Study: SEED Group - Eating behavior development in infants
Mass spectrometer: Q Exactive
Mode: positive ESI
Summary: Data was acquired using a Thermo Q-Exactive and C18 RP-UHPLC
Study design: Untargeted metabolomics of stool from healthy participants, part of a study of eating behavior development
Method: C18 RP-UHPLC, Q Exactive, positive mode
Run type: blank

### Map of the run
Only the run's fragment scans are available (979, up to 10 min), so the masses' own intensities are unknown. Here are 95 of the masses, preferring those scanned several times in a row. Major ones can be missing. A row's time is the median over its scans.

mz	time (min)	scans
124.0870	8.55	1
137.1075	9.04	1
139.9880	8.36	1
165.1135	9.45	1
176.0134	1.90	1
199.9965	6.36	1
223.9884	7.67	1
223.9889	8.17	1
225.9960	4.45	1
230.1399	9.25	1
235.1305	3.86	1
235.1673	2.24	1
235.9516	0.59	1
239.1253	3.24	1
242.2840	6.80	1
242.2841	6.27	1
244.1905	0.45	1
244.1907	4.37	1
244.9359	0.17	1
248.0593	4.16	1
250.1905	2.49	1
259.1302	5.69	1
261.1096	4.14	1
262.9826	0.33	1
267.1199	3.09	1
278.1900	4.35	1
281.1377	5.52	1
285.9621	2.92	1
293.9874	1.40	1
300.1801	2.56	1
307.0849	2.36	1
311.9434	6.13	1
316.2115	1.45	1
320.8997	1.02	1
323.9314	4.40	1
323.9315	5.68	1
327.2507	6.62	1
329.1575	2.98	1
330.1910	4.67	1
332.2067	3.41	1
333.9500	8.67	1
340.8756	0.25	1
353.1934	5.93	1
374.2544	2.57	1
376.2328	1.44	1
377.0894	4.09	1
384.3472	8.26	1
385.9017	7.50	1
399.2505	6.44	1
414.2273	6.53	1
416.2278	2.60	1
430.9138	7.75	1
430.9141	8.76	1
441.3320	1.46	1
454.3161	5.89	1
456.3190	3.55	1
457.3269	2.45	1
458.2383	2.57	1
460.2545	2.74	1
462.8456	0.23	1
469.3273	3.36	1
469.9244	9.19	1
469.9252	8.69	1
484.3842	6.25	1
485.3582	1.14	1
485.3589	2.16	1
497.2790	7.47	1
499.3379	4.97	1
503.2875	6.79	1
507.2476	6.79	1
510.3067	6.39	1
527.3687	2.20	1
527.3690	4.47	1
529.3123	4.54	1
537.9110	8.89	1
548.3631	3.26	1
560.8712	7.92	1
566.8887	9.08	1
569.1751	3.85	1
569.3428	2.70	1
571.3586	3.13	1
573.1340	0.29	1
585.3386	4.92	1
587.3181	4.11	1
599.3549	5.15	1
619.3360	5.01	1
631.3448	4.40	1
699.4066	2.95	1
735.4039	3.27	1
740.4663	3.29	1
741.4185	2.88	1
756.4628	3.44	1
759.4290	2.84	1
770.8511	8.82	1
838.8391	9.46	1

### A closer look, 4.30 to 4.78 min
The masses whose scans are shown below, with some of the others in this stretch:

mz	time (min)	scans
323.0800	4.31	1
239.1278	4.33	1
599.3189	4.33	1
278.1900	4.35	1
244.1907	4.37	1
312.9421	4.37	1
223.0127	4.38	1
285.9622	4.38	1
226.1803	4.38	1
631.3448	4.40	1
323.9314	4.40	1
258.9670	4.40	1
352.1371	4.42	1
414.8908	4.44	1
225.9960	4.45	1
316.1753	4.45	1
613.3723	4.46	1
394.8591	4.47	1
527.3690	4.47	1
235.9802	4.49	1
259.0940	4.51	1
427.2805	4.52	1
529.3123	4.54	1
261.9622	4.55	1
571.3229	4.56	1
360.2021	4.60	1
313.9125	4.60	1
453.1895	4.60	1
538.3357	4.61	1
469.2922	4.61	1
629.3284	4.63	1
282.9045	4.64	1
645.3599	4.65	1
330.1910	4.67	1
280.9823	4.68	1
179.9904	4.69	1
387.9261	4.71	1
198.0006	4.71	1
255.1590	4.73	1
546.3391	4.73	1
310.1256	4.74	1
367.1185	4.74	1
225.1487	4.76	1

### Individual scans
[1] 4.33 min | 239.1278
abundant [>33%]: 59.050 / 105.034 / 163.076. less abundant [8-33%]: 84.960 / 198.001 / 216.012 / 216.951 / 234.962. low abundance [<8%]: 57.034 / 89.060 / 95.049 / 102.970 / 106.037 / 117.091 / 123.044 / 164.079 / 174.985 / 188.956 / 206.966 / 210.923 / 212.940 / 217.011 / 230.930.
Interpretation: Likely formula C13H18O4 ([M+H]+, ion C13H19O4+). Class: Benzene and substituted derivatives.
Structure candidates for C13H18O4 [M+H]+, most likely first:
1-(2-hydroxypropoxy)propan-2-yl benzoate, CC(O)COCC(C)OC(=O)c1ccccc1 (4%)
2-(2-hydroxypropoxy)propyl benzoate, CC(O)COC(C)COC(=O)c1ccccc1 (4%)
3-(3-hydroxypropoxy)propyl benzoate, O=C(OCCCOCCCO)c1ccccc1 (3%)
not listed (89%)
Annotated peaks:
163.076: C10H11O2+ (loss of C3H8O2)
117.091: C6H13O2+
105.034: C7H5O+
59.050: C3H7O+
57.034: C3H5O+

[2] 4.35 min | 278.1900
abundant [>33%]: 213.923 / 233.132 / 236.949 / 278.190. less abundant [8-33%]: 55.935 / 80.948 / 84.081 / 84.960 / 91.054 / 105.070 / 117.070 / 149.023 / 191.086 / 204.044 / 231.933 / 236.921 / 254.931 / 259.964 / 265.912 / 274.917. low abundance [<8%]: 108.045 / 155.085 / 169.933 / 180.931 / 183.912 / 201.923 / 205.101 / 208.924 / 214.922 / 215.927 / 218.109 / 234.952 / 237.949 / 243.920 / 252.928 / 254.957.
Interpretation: Best ion formula, uncertain: C20H24N+. Some main peaks are unassigned, so the spectrum may be mixed.

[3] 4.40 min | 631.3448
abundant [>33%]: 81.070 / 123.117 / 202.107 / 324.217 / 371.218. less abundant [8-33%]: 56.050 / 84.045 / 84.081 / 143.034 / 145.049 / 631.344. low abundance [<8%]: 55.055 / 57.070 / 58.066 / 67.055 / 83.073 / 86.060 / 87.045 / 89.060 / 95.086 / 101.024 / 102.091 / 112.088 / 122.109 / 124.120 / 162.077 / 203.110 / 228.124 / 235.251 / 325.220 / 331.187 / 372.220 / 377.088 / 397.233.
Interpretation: By mass alone: 123.117 C9H15+, 95.086 C7H11+, 84.081 C5H10N+, 84.045 C4H6NO+, 81.070 C6H9+, 56.050 C3H6N+. Formula candidates: C30H51N2O12+, score 0.10.

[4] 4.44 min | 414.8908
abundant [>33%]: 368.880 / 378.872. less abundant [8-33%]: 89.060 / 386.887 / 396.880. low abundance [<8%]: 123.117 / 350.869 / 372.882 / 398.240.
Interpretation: Reads as inorganic or metal-containing ion.

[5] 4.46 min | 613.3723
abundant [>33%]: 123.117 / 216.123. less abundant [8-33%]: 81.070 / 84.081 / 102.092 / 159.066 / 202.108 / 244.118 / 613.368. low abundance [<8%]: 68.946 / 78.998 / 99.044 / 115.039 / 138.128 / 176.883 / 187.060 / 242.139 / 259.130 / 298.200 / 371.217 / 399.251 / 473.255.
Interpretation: By mass alone: 138.128 C9H16N+, 123.117 C9H15+, 115.039 C5H7O3+, 102.092 C5H12NO+, 84.081 C5H10N+, 81.070 C6H9+.

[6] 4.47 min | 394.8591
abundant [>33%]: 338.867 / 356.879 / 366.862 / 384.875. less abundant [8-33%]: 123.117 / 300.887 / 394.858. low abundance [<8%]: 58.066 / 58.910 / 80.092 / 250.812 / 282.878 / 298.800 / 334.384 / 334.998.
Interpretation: Reads as inorganic or metal-containing ion.

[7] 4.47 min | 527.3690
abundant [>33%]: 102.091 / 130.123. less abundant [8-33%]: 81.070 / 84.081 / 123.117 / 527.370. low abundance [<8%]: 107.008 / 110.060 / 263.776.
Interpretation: Best ion formula, uncertain: C28H51N2O7+. Another ion of the same compound would help confirm this.
Annotated peaks:
527.370: C28H51N2O7+ precursor
130.123: C7H16NO+
123.117: C9H15+
110.060: C6H8NO+
102.091: C5H12NO+
84.081: C5H10N+
81.070: C6H9+

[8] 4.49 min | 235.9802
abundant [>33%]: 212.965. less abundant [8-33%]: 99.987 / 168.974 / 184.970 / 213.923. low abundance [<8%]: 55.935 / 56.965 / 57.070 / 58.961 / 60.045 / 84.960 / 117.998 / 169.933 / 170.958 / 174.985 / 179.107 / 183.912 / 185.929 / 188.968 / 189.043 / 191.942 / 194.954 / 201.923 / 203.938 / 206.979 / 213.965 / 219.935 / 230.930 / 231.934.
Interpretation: Reads as inorganic or metal-containing ion.

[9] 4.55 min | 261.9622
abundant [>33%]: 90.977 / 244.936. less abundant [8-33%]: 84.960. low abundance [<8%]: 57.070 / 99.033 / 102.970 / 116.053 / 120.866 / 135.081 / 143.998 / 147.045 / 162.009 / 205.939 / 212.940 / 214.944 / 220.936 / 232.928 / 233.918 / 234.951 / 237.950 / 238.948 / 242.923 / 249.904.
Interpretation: Reads as inorganic or metal-containing ion.

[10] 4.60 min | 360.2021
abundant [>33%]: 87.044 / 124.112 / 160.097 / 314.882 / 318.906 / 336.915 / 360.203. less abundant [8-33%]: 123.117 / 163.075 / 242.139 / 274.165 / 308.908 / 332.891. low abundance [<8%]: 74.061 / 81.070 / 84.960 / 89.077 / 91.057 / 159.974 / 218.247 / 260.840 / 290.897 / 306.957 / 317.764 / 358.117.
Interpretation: By mass alone: 160.097 C7H14NO3+, 124.112 C8H14N+, 123.117 C9H15+, 87.044 C4H7O2+.

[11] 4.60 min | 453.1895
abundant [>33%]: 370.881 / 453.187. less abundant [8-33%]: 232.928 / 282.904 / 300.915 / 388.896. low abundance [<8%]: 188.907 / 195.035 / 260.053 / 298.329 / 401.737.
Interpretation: Best ion formula, uncertain: C24H30NaO7+. Another ion of the same compound would help confirm this.

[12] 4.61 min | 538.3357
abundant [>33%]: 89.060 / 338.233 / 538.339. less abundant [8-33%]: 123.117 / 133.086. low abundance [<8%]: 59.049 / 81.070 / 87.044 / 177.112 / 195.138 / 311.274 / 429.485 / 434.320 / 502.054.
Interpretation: [M+H]+ of C29H47NO8; a weak lead is Glu-CA, CC(CCC(=O)NC(CCC(=O)O)C(=O)O)C1CCC2C3C(O)CC4CC(O)CCC4(C)C3CC(O)C12C or something close to it. A better scan would help confirm this.
Structure candidates for C29H47NO8 [M+H]+, most likely first:
Glu-CA, CC(CCC(=O)NC(CCC(=O)O)C(=O)O)C1CCC2C3C(O)CC4CC(O)CCC4(C)C3CC(O)C12C (11%)
not listed (89%)
Annotated peaks:
538.339: C29H48NO8+ precursor
338.233: C19H32NO4+
311.274: C23H35+
195.138: C12H19O2+
123.117: C9H15+
87.044: C4H7O2+
81.070: C6H9+
59.049: C3H7O+

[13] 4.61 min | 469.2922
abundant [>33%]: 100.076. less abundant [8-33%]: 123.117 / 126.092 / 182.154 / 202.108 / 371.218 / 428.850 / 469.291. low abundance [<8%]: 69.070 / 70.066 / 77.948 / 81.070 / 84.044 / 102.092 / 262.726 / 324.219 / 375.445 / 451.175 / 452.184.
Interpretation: Best ion formula, uncertain: C27H42NaO5+. Another ion of the same compound would help confirm this. Some main peaks are unassigned, so the spectrum may be mixed.

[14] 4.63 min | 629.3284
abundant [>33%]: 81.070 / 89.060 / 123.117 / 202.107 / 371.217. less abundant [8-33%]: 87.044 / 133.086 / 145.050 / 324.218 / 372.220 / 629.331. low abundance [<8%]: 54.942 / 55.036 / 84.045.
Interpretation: By mass alone: 133.086 C6H13O3+, 123.117 C9H15+, 89.060 C4H9O2+, 87.044 C4H7O2+, 84.045 C4H6NO+, 81.070 C6H9+. Often a marker: 133.086 (polyethylene glycol unit), 89.060 (polyethylene glycol unit); isomers are possible. Formula candidates: C30H49N2O12+, score 0.13.

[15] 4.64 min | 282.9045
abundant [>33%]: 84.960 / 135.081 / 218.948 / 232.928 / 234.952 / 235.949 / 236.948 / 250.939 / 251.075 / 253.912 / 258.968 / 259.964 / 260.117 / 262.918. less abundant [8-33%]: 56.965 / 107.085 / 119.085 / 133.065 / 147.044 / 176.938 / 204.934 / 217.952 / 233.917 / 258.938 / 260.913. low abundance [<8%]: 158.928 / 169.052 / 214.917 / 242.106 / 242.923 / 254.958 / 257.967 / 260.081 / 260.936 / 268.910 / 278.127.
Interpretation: Reads as inorganic or metal-containing ion.

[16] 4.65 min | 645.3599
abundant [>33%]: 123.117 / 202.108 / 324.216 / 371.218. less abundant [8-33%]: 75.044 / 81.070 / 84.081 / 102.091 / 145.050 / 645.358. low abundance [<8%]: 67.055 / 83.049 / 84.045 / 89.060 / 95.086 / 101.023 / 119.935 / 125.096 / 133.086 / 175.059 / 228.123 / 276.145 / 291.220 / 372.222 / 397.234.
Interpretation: By mass alone: 123.117 C9H15+, 102.091 C5H12NO+, 101.023 C4H5O3+, 95.086 C7H11+, 84.081 C5H10N+, 84.045 C4H6NO+, 81.070 C6H9+, 75.044 C3H7O2+. Formula candidates: C31H53N2O12+, score 0.11.

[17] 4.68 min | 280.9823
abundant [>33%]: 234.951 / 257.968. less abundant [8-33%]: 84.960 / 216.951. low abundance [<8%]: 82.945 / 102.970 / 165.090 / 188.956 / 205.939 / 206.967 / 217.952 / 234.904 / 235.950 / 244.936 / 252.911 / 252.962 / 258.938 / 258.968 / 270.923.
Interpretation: Reads as inorganic or metal-containing ion.

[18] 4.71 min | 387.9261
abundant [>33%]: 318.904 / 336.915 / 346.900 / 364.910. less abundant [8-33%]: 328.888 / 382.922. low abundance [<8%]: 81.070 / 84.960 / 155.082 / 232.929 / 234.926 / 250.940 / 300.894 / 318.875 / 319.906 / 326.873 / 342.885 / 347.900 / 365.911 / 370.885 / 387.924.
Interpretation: Reads as inorganic or metal-containing ion.

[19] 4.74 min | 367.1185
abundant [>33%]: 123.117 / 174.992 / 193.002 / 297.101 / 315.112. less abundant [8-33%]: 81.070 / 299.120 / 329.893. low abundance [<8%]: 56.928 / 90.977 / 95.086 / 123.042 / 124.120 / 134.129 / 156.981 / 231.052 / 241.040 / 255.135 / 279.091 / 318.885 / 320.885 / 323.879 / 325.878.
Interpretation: By mass alone: 123.117 C9H15+, 81.070 C6H9+.

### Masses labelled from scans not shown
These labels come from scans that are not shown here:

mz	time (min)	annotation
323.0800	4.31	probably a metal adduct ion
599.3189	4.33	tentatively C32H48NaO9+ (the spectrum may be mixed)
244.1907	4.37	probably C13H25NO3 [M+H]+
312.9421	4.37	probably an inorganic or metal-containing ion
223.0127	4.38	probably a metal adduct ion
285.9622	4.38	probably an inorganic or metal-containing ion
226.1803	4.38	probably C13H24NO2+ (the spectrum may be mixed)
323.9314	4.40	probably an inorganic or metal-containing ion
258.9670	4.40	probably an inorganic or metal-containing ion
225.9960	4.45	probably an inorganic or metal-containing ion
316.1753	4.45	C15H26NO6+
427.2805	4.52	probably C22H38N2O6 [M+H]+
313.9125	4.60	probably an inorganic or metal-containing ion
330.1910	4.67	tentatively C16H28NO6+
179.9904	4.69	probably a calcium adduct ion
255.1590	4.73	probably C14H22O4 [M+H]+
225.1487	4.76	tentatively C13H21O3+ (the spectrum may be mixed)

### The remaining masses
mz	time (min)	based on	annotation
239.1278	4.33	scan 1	probably C13H18O4 [M+H]+
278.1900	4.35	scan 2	tentatively C20H24N+ (the spectrum may be mixed)
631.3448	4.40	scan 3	unknown
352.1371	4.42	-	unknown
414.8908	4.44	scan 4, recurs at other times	probably an inorganic or metal-containing ion (perhaps background, or a peak's tail)
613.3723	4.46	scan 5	unknown
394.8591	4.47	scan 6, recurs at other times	probably an inorganic or metal-containing ion (perhaps background, or a peak's tail)
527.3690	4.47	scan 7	tentatively C28H51N2O7+
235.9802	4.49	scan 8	probably an inorganic or metal-containing ion
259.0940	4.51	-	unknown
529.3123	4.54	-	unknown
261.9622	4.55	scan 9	probably an inorganic or metal-containing ion
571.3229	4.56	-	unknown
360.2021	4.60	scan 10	unknown
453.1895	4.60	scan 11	tentatively C24H30NaO7+
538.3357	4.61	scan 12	tentatively Glu-CA or an isomer, C29H47NO8 [M+H]+
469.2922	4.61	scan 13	tentatively C27H42NaO5+ (the spectrum may be mixed)
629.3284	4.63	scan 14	unknown
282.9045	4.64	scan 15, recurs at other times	probably an inorganic or metal-containing ion (perhaps background, or a peak's tail)
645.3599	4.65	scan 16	unknown
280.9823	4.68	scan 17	probably an inorganic or metal-containing ion
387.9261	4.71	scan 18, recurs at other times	probably an inorganic or metal-containing ion (perhaps background, or a peak's tail)
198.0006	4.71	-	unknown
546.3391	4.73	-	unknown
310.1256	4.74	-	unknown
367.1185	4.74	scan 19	unknown